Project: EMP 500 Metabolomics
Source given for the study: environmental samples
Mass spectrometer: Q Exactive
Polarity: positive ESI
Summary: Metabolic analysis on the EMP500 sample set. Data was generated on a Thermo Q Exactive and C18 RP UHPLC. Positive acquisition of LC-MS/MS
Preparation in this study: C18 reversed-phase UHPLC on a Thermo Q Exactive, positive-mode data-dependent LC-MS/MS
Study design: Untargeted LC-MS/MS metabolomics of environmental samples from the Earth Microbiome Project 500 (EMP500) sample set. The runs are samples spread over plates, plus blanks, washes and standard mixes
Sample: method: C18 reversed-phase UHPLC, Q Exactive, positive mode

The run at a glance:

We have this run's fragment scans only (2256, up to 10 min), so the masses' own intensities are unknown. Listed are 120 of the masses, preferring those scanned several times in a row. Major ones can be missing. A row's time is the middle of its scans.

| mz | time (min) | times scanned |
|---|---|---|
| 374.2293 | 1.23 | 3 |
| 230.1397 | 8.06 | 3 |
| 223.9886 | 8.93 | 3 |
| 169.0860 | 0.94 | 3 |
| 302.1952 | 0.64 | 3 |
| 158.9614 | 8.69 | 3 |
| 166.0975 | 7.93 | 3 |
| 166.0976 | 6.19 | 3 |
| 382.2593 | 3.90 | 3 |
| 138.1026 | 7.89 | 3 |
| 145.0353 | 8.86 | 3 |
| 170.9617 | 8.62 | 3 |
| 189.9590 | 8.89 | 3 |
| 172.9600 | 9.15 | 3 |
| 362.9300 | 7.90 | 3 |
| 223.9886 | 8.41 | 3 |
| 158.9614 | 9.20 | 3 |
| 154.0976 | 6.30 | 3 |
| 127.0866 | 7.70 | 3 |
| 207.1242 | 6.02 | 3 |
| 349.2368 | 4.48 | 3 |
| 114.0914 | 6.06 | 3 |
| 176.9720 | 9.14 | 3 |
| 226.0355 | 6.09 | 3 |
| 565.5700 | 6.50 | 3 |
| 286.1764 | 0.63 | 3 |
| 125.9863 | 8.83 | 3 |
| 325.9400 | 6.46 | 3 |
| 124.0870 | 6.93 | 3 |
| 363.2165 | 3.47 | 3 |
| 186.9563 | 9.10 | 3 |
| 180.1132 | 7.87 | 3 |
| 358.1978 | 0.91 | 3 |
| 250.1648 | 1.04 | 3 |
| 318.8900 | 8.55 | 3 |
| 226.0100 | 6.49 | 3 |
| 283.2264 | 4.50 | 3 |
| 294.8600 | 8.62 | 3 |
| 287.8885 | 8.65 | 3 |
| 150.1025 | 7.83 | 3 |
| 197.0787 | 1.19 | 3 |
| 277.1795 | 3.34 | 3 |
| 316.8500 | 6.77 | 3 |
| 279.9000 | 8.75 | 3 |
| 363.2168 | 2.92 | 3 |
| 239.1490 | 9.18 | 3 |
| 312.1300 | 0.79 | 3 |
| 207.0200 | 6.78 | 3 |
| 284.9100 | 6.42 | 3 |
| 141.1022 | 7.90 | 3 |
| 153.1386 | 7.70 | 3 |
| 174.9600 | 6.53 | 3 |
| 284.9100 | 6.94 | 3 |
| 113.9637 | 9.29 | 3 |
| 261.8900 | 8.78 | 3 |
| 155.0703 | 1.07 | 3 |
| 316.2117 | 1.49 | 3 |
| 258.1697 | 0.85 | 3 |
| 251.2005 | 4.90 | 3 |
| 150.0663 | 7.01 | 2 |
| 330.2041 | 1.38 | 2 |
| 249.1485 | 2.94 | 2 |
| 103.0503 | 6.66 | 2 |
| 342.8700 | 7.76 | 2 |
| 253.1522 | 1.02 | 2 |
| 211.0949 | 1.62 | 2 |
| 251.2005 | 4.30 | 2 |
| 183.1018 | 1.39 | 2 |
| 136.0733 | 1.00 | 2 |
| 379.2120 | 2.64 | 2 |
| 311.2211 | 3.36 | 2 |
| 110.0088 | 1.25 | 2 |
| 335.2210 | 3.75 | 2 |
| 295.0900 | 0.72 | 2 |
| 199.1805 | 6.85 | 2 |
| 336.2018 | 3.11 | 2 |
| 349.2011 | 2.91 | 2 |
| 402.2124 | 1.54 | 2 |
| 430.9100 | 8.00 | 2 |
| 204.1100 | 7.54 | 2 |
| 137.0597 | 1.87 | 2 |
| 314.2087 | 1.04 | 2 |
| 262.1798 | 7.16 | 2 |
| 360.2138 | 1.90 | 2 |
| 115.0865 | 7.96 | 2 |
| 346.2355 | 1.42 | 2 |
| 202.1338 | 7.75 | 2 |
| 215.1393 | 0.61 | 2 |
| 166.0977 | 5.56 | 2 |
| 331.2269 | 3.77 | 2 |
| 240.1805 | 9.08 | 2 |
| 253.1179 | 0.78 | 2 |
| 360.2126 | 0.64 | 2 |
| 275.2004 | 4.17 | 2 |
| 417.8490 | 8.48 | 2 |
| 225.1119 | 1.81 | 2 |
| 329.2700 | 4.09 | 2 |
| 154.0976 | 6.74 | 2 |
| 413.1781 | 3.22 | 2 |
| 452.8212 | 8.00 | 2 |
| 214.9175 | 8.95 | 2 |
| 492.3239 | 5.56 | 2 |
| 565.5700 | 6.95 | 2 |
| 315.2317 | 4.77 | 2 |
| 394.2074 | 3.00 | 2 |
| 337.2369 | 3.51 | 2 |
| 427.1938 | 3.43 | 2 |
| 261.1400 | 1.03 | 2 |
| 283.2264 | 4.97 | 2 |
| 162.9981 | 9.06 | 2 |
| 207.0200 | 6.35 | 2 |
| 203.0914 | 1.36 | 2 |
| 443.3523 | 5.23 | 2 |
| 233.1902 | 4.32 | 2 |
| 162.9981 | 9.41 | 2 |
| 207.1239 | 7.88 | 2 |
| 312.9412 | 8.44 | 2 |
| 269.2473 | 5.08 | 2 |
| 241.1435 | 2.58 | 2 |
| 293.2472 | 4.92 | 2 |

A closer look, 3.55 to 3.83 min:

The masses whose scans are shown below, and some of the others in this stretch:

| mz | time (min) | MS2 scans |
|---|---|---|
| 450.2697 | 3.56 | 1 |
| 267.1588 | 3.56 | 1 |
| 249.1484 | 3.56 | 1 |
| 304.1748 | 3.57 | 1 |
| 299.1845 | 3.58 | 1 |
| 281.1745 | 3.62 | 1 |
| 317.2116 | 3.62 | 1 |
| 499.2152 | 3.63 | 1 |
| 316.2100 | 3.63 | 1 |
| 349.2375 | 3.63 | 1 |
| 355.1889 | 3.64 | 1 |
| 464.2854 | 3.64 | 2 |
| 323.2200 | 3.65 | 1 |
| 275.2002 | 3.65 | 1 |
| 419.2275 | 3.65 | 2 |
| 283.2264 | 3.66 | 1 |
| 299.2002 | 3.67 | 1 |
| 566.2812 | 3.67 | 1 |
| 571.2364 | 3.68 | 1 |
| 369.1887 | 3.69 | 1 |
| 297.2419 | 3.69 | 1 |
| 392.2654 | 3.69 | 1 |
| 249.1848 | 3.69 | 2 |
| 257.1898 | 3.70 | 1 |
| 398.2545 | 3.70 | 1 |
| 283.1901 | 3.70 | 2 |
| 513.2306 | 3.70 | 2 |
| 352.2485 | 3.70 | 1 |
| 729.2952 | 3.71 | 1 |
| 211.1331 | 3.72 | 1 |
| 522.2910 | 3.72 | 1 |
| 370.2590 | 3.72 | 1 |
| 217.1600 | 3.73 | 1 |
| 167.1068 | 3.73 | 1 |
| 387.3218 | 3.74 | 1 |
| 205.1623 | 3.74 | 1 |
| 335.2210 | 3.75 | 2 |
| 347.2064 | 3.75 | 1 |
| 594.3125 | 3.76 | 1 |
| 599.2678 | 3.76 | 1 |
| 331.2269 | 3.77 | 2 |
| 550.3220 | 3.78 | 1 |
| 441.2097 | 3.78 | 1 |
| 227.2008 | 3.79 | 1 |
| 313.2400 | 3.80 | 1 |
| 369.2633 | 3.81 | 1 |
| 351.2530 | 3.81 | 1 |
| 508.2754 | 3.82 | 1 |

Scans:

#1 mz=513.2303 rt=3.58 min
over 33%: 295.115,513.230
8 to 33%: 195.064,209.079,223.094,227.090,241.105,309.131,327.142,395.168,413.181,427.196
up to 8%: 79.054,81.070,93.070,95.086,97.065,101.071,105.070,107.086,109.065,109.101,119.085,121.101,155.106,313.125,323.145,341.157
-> C23H38NaO11+; most likely C23H38O11 as [M+Na]+. No structure assigned.
Assigned peaks:
  79.054 C6H7+
  81.070 C6H9+
  93.070 C7H9+
  95.086 C7H11+
  97.065 C6H9O+
  105.070 C8H9+
  107.086 C8H11+
  109.065 C7H9O+
  109.101 C8H13+
  119.085 C9H11+
  121.101 C9H13+
  155.106 C9H15O2+
  195.064 C8H12NaO4+
  209.079 C9H14NaO4+
  223.094 C10H16NaO4+
  227.090 C9H16NaO5+
  241.105 C10H18NaO5+
  295.115 C13H20NaO6+
  309.131 C14H22NaO6+
  313.125 C13H22NaO7+
  323.145 C15H24NaO6+
  341.157 C15H26NaO7+
  513.230 precursor

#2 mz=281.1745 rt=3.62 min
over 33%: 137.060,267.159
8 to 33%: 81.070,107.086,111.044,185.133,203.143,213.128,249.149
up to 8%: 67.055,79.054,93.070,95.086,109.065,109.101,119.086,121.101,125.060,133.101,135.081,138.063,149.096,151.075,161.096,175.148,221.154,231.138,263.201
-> C16H25O4+; most likely C16H24O4 as [M+H]+. No structure assigned.
Assigned peaks:
  67.055 C5H7+
  79.054 C6H7+
  81.070 C6H9+
  93.070 C7H9+
  95.086 C7H11+
  107.086 C8H11+
  109.065 C7H9O+
  109.101 C8H13+
  111.044 C6H7O2+
  119.086 C9H11+
  121.101 C9H13+
  125.060 C7H9O2+
  135.081 C9H11O+
  137.060 C8H9O2+
  175.148 C13H19+
  185.133 C14H17+
  203.143 C14H19O+ (loss of C2H6O3)
  213.128 C15H17O+
  221.154 C14H21O2+ (loss of C2H4O2)
  231.138 C15H19O2+
  249.149 C15H21O3+ (loss of CH4O)
  267.159 C15H23O4+ (loss of CH2)

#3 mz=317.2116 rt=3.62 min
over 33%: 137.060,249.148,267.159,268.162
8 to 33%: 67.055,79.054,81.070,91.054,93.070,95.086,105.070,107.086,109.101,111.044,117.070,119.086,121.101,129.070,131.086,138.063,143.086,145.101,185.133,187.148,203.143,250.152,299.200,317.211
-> The ion is C20H29O3+.
Assigned peaks:
  67.055 C5H7+
  79.054 C6H7+
  81.070 C6H9+
  91.054 C7H7+
  93.070 C7H9+
  95.086 C7H11+
  105.070 C8H9+
  107.086 C8H11+
  109.101 C8H13+
  111.044 C6H7O2+
  117.070 C9H9+
  119.086 C9H11+
  121.101 C9H13+
  129.070 C10H9+
  131.086 C10H11+
  137.060 C8H9O2+
  143.086 C11H11+
  145.101 C11H13+
  185.133 C14H17+
  187.148 C14H19+
  203.143 C14H19O+
  249.148 C15H21O3+ (loss of C5H8)
  299.200 C20H27O2+ (loss of H2O)
  317.211 precursor

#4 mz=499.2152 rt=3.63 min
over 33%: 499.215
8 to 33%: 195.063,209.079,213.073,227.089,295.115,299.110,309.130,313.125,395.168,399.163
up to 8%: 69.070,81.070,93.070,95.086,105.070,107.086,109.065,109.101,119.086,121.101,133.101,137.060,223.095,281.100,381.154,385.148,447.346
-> C22H36NaO11+; most likely C22H36O11 as [M+Na]+. No structure assigned.
Assigned peaks:
  69.070 C5H9+
  81.070 C6H9+
  93.070 C7H9+
  95.086 C7H11+
  105.070 C8H9+
  107.086 C8H11+
  109.065 C7H9O+
  109.101 C8H13+
  119.086 C9H11+
  121.101 C9H13+
  133.101 C10H13+
  137.060 C8H9O2+
  195.063 C8H12NaO4+
  209.079 C9H14NaO4+
  213.073 C8H14NaO5+
  223.095 C10H16NaO4+
  227.089 C9H16NaO5+
  281.100 C12H18NaO6+
  295.115 C13H20NaO6+
  299.110 C12H20NaO7+
  309.130 C14H22NaO6+
  313.125 C13H22NaO7+
  499.215 precursor

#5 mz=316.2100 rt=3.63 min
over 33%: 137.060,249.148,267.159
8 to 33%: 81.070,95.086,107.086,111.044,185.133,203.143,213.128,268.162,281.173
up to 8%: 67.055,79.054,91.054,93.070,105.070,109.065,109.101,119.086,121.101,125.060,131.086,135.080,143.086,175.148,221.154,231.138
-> Tentative composition C16H30NO5+. This scan alone may not settle the call.
Assigned peaks:
  67.055 C5H7+
  79.054 C6H7+
  81.070 C6H9+
  91.054 C7H7+
  93.070 C7H9+
  95.086 C7H11+
  105.070 C8H9+
  107.086 C8H11+
  109.065 C7H9O+
  109.101 C8H13+
  111.044 C6H7O2+
  119.086 C9H11+
  121.101 C9H13+
  125.060 C7H9O2+
  131.086 C10H11+
  135.080 C9H11O+
  137.060 C8H9O2+
  143.086 C11H11+
  175.148 C13H19+
  185.133 C14H17+
  203.143 C14H19O+
  213.128 C15H17O+
  221.154 C14H21O2+
  231.138 C15H19O2+
  249.148 C15H21O3+
  267.159 C15H23O4+
  281.173 C16H25O4+ (loss of H2O + NH3)

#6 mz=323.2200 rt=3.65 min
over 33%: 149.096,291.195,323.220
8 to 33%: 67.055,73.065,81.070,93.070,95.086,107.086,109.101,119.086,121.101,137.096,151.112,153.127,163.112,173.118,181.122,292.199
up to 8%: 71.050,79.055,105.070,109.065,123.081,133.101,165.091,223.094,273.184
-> A weak lead: FA 18:4;O2 methyl ester, C19H30O4, [M+H]+.
Assigned peaks:
  67.055 C5H7+
  71.050 C4H7O+
  73.065 C4H9O+
  79.055 C6H7+
  81.070 C6H9+
  93.070 C7H9+
  95.086 C7H11+
  105.070 C8H9+
  107.086 C8H11+
  109.065 C7H9O+
  109.101 C8H13+
  119.086 C9H11+
  121.101 C9H13+
  123.081 C8H11O+
  133.101 C10H13+
  137.096 C9H13O+
  149.096 C10H13O+
  151.112 C10H15O+
  153.127 C10H17O+
  163.112 C11H15O+
  165.091 C10H13O2+
  173.118 C9H17O3+
  181.122 C11H17O2+
  273.184 C18H25O2+
  291.195 C18H27O3+ (loss of CH4O)
  323.220 precursor

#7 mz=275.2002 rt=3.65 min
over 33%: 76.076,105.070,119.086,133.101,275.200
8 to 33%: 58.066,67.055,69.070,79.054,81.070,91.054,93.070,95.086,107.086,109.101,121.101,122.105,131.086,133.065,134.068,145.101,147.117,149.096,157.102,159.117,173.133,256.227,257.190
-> The ion is C18H27O2+. Likely class: Fatty Acyls.
Assigned peaks:
  67.055 C5H7+
  69.070 C5H9+
  79.054 C6H7+
  81.070 C6H9+
  91.054 C7H7+
  93.070 C7H9+
  95.086 C7H11+
  105.070 C8H9+
  107.086 C8H11+
  109.101 C8H13+
  119.086 C9H11+
  121.101 C9H13+
  131.086 C10H11+
  133.065 C9H9O+
  133.101 C10H13+
  145.101 C11H13+
  147.117 C11H15+
  149.096 C10H13O+
  157.102 C12H13+
  159.117 C12H15+
  173.133 C13H17+
  257.190 C18H25O+ (loss of H2O)
  275.200 precursor

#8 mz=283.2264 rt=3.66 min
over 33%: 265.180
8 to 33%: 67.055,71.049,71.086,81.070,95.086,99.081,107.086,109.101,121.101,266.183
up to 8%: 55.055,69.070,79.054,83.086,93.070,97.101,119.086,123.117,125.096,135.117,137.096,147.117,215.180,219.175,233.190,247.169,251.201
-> The ion is C17H31O3+. Much of the strong signal is not assigned to this ion.

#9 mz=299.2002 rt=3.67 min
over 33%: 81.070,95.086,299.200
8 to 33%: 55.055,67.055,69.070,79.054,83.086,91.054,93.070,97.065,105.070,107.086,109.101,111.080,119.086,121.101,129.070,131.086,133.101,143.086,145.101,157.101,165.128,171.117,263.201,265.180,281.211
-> The ion is C20H27O2+.
Assigned peaks:
  55.055 C4H7+
  67.055 C5H7+
  69.070 C5H9+
  79.054 C6H7+
  81.070 C6H9+
  83.086 C6H11+
  91.054 C7H7+
  93.070 C7H9+
  95.086 C7H11+
  97.065 C6H9O+
  105.070 C8H9+
  107.086 C8H11+
  109.101 C8H13+
  111.080 C7H11O+
  119.086 C9H11+
  121.101 C9H13+
  129.070 C10H9+
  131.086 C10H11+
  133.101 C10H13+
  143.086 C11H11+
  145.101 C11H13+
  157.101 C12H13+
  165.128 C11H17O+
  171.117 C13H15+
  299.200 precursor

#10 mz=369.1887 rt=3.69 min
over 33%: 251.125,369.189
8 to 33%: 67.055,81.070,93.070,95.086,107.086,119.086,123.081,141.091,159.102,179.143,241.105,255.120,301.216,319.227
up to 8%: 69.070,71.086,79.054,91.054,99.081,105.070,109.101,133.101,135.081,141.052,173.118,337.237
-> C17H30NaO7+; most likely C17H30O7 as [M+Na]+. No structure assigned. This scan alone may not settle the call.
Assigned peaks:
  67.055 C5H7+
  69.070 C5H9+
  71.086 C5H11+
  79.054 C6H7+
  81.070 C6H9+
  91.054 C7H7+
  93.070 C7H9+
  95.086 C7H11+
  99.081 C6H11O+
  105.070 C8H9+
  107.086 C8H11+
  109.101 C8H13+
  119.086 C9H11+
  123.081 C8H11O+
  133.101 C10H13+
  135.081 C9H11O+
  141.052 C5H10NaO3+
  141.091 C8H13O2+
  159.102 C8H15O3+
  173.118 C9H17O3+
  179.143 C12H19O+
  241.105 C10H18NaO5+
  251.125 C12H20NaO4+
  255.120 C11H20NaO5+
  369.189 precursor

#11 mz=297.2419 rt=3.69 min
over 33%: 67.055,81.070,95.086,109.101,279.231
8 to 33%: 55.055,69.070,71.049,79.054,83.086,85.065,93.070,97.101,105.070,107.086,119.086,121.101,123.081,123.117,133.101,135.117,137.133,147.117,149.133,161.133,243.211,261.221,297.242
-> The ion is C18H33O3+.
Assigned peaks:
  55.055 C4H7+
  67.055 C5H7+
  69.070 C5H9+
  71.049 C4H7O+
  79.054 C6H7+
  81.070 C6H9+
  83.086 C6H11+
  85.065 C5H9O+
  93.070 C7H9+
  95.086 C7H11+
  97.101 C7H13+
  105.070 C8H9+
  107.086 C8H11+
  109.101 C8H13+
  119.086 C9H11+
  121.101 C9H13+
  123.081 C8H11O+
  123.117 C9H15+
  133.101 C10H13+
  135.117 C10H15+
  137.133 C10H17+
  147.117 C11H15+
  149.133 C11H17+
  161.133 C12H17+
  243.211 C18H27+ (loss of 3 H2O)
  261.221 C18H29O+ (loss of 2 H2O)
  279.231 C18H31O2+ (loss of H2O)
  297.242 precursor

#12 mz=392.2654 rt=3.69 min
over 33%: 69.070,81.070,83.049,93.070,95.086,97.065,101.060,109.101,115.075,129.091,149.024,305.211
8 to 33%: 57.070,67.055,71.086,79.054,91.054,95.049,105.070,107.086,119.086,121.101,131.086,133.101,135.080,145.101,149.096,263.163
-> C19H38NO7+; most likely C19H34O7 as [M+NH4]+. No structure assigned.
Assigned peaks:
  57.070 C4H9+
  67.055 C5H7+
  69.070 C5H9+
  71.086 C5H11+
  79.054 C6H7+
  81.070 C6H9+
  83.049 C5H7O+
  91.054 C7H7+
  93.070 C7H9+
  95.049 C6H7O+
  95.086 C7H11+
  97.065 C6H9O+
  101.060 C5H9O2+
  105.070 C8H9+
  107.086 C8H11+
  109.101 C8H13+
  115.075 C6H11O2+
  119.086 C9H11+
  121.101 C9H13+
  129.091 C7H13O2+
  131.086 C10H11+
  133.101 C10H13+
  135.080 C9H11O+
  145.101 C11H13+
  149.024 C8H5O3+
  149.096 C10H13O+
  263.163 C16H23O3+

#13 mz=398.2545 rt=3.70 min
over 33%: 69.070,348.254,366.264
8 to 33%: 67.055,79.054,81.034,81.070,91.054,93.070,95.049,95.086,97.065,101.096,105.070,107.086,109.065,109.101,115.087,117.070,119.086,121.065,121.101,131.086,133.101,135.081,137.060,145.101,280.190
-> Tentative composition C21H36NO6+.
Assigned peaks:
  67.055 C5H7+
  69.070 C5H9+
  79.054 C6H7+
  81.034 C5H5O+
  81.070 C6H9+
  91.054 C7H7+
  93.070 C7H9+
  95.049 C6H7O+
  95.086 C7H11+
  97.065 C6H9O+
  101.096 C6H13O+
  105.070 C8H9+
  107.086 C8H11+
  109.065 C7H9O+
  109.101 C8H13+
  117.070 C9H9+
  119.086 C9H11+
  121.065 C8H9O+
  121.101 C9H13+
  131.086 C10H11+
  133.101 C10H13+
  135.081 C9H11O+
  137.060 C8H9O2+
  145.101 C11H13+
  280.190 C16H26NO3+

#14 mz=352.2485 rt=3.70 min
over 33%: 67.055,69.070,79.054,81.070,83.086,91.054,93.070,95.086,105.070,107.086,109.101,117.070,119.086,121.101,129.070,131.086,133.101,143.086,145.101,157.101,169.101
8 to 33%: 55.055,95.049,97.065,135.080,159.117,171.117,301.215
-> C20H34NO4+; most likely C20H30O4 as [M+NH4]+. No structure assigned.
Assigned peaks:
  55.055 C4H7+
  67.055 C5H7+
  69.070 C5H9+
  79.054 C6H7+
  81.070 C6H9+
  83.086 C6H11+
  91.054 C7H7+
  93.070 C7H9+
  95.049 C6H7O+
  95.086 C7H11+
  97.065 C6H9O+
  105.070 C8H9+
  107.086 C8H11+
  109.101 C8H13+
  117.070 C9H9+
  119.086 C9H11+
  121.101 C9H13+
  129.070 C10H9+
  131.086 C10H11+
  133.101 C10H13+
  135.080 C9H11O+
  143.086 C11H11+
  145.101 C11H13+
  157.101 C12H13+
  159.117 C12H15+
  169.101 C13H13+
  171.117 C13H15+

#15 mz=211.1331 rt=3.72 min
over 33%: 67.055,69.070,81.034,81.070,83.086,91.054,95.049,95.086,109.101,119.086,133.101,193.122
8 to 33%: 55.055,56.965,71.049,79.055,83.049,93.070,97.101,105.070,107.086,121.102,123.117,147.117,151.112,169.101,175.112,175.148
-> The ion is C12H19O3+.
Assigned peaks:
  55.055 C4H7+
  67.055 C5H7+
  69.070 C5H9+
  71.049 C4H7O+
  79.055 C6H7+
  81.034 C5H5O+
  81.070 C6H9+
  83.049 C5H7O+
  83.086 C6H11+
  91.054 C7H7+
  93.070 C7H9+
  95.049 C6H7O+
  95.086 C7H11+
  97.101 C7H13+
  105.070 C8H9+
  107.086 C8H11+
  109.101 C8H13+
  119.086 C9H11+ (loss of C3H8O3)
  121.102 C9H13+ (loss of C3H6O3)
  123.117 C9H15+ (loss of C3H4O3)
  133.101 C10H13+ (loss of C2H6O3)
  147.117 C11H15+ (loss of CH2O2 + H2O)
  151.112 C10H15O+ (loss of C2H4O2)
  175.112 C12H15O+ (loss of 2 H2O)
  193.122 C12H17O2+ (loss of H2O)

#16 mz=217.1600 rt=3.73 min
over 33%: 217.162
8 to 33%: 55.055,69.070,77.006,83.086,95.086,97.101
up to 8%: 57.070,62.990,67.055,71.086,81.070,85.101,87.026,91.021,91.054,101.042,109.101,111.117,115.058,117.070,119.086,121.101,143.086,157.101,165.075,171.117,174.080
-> Tentative composition C12H25OS+.
Assigned peaks:
  55.055 C4H7+
  57.070 C4H9+
  62.990 CH3OS+
  67.055 C5H7+
  69.070 C5H9+
  71.086 C5H11+
  77.006 C2H5OS+
  81.070 C6H9+
  83.086 C6H11+
  85.101 C6H13+
  87.026 C4H7S+
  91.021 C3H7OS+
  95.086 C7H11+
  97.101 C7H13+
  101.042 C5H9S+
  109.101 C8H13+
  111.117 C8H15+
  115.058 C6H11S+
  121.101 C9H13+
  217.162 precursor

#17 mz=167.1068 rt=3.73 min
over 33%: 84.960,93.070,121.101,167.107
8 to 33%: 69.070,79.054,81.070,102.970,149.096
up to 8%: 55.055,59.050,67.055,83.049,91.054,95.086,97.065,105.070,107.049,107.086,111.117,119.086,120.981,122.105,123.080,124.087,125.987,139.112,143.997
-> C10H15O2+; most likely C10H14O2 as [M+H]+. No structure assigned.
Assigned peaks:
  55.055 C4H7+
  69.070 C5H9+ (loss of C5H6O2)
  79.054 C6H7+ (loss of C4H8O2)
  81.070 C6H9+ (loss of C4H6O2)
  91.054 C7H7+ (loss of C3H8O2)
  93.070 C7H9+ (loss of C3H6O2)
  95.086 C7H11+ (loss of C3H4O2)
  97.065 C6H9O+ (loss of C4H6O)
  105.070 C8H9+ (loss of C2H6O2)
  107.086 C8H11+ (loss of C2H4O2)
  111.117 C8H15+ (loss of C2O2)
  121.101 C9H13+ (loss of CH2O2)
  139.112 C9H15O+ (loss of CO)
  149.096 C10H13O+ (loss of H2O)
  167.107 precursor
Chance of each structure for C10H14O2 [M+H]+:
  Perillic acid, C=C(C)C1CC=C(C(=O)O)CC1: 0.10
  myrtenic acid, CC1(C)C2CC=C(C(=O)O)C1C2: 0.06
  something else: 0.84

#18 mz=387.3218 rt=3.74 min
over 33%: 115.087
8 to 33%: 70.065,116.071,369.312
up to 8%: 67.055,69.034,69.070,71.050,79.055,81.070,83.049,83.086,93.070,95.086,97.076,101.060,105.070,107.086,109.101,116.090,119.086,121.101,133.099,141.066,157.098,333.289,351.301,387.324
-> Tentatively 3-hydroxyhexadecanoyl ornithine, CCCCCCCCCCCCCC(O)CC(=O)NC(CCCN)C(=O)O or a related isomer (C21H42N2O4, [M+H]+).
Assigned peaks:
  70.065 C4H8N+
  83.049 C5H7O+
  115.087 C5H11N2O+
  116.071 C5H10NO2+
  351.301 C21H39N2O2+ (loss of 2 H2O)
  369.312 C21H41N2O3+ (loss of H2O)
  387.324 precursor

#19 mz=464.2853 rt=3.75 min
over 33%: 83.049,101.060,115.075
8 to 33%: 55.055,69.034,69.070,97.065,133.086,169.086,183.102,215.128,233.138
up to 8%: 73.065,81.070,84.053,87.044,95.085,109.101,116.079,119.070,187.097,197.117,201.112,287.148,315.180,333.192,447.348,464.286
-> Tentatively CCCCC(O)CC(=O)OC(CCC)CC(=O)OC(CC)CC(=O)OC(C)CC(=O)O or a related isomer (C22H38O9, [M+NH4]+).
Assigned peaks:
  55.055 C4H7+
  69.034 C4H5O+
  69.070 C5H9+
  83.049 C5H7O+
  97.065 C6H9O+
  101.060 C5H9O2+
  109.101 C8H13+
  115.075 C6H11O2+
  119.070 C5H11O3+
  133.086 C6H13O3+
  169.086 C9H13O3+
  183.102 C10H15O3+
  187.097 C9H15O4+
  201.112 C10H17O4+
  215.128 C11H19O4+
  233.138 C11H21O5+
  287.148 C14H23O6+
  333.192 C16H29O7+
  464.286 precursor

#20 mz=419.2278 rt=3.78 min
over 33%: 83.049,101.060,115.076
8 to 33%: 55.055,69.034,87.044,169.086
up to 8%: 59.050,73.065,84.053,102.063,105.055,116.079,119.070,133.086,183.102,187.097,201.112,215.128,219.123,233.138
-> C20H35O9+; most likely C20H34O9 as [M+H]+. No structure assigned.
Assigned peaks:
  55.055 C4H7+
  59.050 C3H7O+
  69.034 C4H5O+
  73.065 C4H9O+
  83.049 C5H7O+
  87.044 C4H7O2+
  101.060 C5H9O2+
  115.076 C6H11O2+
  119.070 C5H11O3+
  133.086 C6H13O3+
  169.086 C9H13O3+
  183.102 C10H15O3+
  187.097 C9H15O4+
  201.112 C10H17O4+

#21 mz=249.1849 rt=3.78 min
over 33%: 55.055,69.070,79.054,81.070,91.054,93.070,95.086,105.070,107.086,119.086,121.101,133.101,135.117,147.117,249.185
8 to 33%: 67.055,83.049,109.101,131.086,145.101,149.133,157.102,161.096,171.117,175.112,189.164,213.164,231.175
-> The ion is C16H25O2+.
Assigned peaks:
  55.055 C4H7+
  67.055 C5H7+
  69.070 C5H9+
  79.054 C6H7+
  81.070 C6H9+
  83.049 C5H7O+
  91.054 C7H7+
  93.070 C7H9+
  95.086 C7H11+
  105.070 C8H9+
  107.086 C8H11+
  109.101 C8H13+
  119.086 C9H11+
  121.101 C9H13+
  131.086 C10H11+
  133.101 C10H13+
  135.117 C10H15+
  145.101 C11H13+
  147.117 C11H15+
  149.133 C11H17+
  161.096 C11H13O+ (loss of C5H12O)
  171.117 C13H15+
  175.112 C12H15O+ (loss of C4H10O)
  189.164 C14H21+ (loss of C2H4O2)
  213.164 C16H21+ (loss of 2 H2O)
  231.175 C16H23O+ (loss of H2O)
  249.185 precursor

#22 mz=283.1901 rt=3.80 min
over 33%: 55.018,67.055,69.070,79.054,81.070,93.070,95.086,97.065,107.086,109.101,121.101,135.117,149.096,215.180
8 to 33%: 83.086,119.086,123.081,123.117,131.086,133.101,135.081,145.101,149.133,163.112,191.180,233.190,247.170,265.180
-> Level 3: related to the [M+H]+ ion of 1-methyl-4-(6-methylhept-5-en-2-yl)-2,3-dioxabicyclo[2.2.2]oct-5-ene, CC(C)=CCCC(C)C12C=CC(C)(CC1)OO2, with +CH2O2 (+46.0055 Da). That gives C16H26O4 ([M+H]+). Treat the relationship as a lead only.
Assigned peaks:
  67.055 C5H7+
  69.070 C5H9+
  79.054 C6H7+
  81.070 C6H9+
  83.086 C6H11+
  93.070 C7H9+
  95.086 C7H11+
  97.065 C6H9O+
  107.086 C8H11+
  109.101 C8H13+
  119.086 C9H11+
  121.101 C9H13+
  123.081 C8H11O+
  123.117 C9H15+
  131.086 C10H11+
  133.101 C10H13+
  135.081 C9H11O+
  135.117 C10H15+
  145.101 C11H13+
  149.133 C11H17+
  163.112 C11H15O+
  191.180 C14H23+ (loss of C2H4O4)
  247.170 C16H23O2+ (loss of 2 H2O)
  265.180 C16H25O3+ (loss of H2O)

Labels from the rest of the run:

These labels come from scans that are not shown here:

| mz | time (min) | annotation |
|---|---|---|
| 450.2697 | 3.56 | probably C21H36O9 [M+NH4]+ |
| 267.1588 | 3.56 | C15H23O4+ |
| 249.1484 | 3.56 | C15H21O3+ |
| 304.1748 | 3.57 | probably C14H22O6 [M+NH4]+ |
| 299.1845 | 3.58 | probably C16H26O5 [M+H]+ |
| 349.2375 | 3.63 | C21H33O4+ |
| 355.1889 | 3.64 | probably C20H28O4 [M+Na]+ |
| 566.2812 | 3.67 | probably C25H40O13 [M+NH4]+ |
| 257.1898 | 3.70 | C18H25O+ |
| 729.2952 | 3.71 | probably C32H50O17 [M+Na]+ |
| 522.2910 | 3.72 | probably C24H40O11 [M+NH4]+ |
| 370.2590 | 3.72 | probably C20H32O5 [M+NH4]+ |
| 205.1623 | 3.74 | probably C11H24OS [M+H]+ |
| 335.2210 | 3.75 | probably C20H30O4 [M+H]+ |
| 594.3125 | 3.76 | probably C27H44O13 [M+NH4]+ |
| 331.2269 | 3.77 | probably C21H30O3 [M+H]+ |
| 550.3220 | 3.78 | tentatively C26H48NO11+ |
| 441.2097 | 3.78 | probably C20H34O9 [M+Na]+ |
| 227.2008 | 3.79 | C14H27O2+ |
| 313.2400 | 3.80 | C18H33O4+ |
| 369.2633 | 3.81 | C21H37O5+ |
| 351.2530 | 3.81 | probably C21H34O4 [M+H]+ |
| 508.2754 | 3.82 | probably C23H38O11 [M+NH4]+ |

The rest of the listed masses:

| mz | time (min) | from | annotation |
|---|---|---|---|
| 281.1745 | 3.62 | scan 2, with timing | probably [M+H-H2O]+ of the molecule that gives 299.1845 (C16H26O5) |
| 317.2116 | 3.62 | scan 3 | C20H29O3+ |
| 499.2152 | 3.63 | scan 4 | probably C22H36O11 [M+Na]+ |
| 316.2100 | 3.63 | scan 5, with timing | probably [M+NH4]+ of the molecule that gives 299.1845 (C16H26O5) |
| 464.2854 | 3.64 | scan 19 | tentatively CCCCC(O)CC(=O)OC(CCC)CC(=O)OC(CC)CC(=O)OC(C)CC(=O)O or an isomer, C22H38O9 [M+NH4]+ |
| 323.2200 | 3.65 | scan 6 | tentatively FA 18:4;O2 methyl ester, C19H30O4 [M+H]+ |
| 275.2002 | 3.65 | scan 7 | C18H27O2+ |
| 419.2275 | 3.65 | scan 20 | probably C20H34O9 [M+H]+ |
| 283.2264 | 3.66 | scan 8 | probably C17H31O3+ (the spectrum may be mixed) |
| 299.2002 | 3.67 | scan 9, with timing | probably [M+H-2H2O]+ of the molecule that gives 335.2210 (C20H30O4) |
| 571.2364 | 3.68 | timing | probably [M+Na]+ of the molecule that gives 566.2812 (C25H40O13) |
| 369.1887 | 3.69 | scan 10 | probably C17H30O7 [M+Na]+ |
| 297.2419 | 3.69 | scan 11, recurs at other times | C18H33O3+ (perhaps background, or a peak's tail) |
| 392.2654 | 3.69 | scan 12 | probably C19H34O7 [M+NH4]+ |
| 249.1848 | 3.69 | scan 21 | C16H25O2+ |
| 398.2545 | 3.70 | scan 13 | tentatively C21H36NO6+ |
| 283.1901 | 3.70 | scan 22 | probably C16H26O4 [M+H]+ |
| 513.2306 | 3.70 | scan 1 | probably C23H38O11 [M+Na]+ |
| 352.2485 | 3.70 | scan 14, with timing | probably [M+NH4]+ of the molecule that gives 335.2210 (C20H30O4) |
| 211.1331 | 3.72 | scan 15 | C12H19O3+ |
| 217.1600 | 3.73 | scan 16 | tentatively C12H25OS+ |
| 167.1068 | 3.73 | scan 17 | probably C10H14O2 [M+H]+ |
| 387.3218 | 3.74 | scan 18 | tentatively 3-hydroxyhexadecanoyl ornithine or an isomer, C21H42N2O4 [M+H]+ |
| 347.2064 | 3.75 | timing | probably [M+H]+ of the molecule that gives 369.1887 (C17H30O7) |
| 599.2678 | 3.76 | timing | probably [M+Na]+ of the molecule that gives 594.3125 (C27H44O13) |

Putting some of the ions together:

- At 3.58 min, 3 masses probably come from one molecule, C16H26O5: 299.1845 [M+H]+, 316.2100 [M+NH4]+ and 281.1745 [M+H-H2O]+.
- At 3.67 min, 2 masses probably come from one molecule, C25H40O13: 566.2812 [M+NH4]+ and 571.2364 [M+Na]+.
- At 3.69 min, 2 masses probably come from one molecule, C17H30O7: 369.1887 [M+Na]+ and 347.2064 [M+H]+.
- At 3.75 min, 3 masses probably come from one molecule, C20H30O4: 335.2210 [M+H]+, 352.2485 [M+NH4]+ and 299.2002 [M+H-2H2O]+.
- At 3.76 min, 2 masses probably come from one molecule, C27H44O13: 594.3125 [M+NH4]+ and 599.2678 [M+Na]+.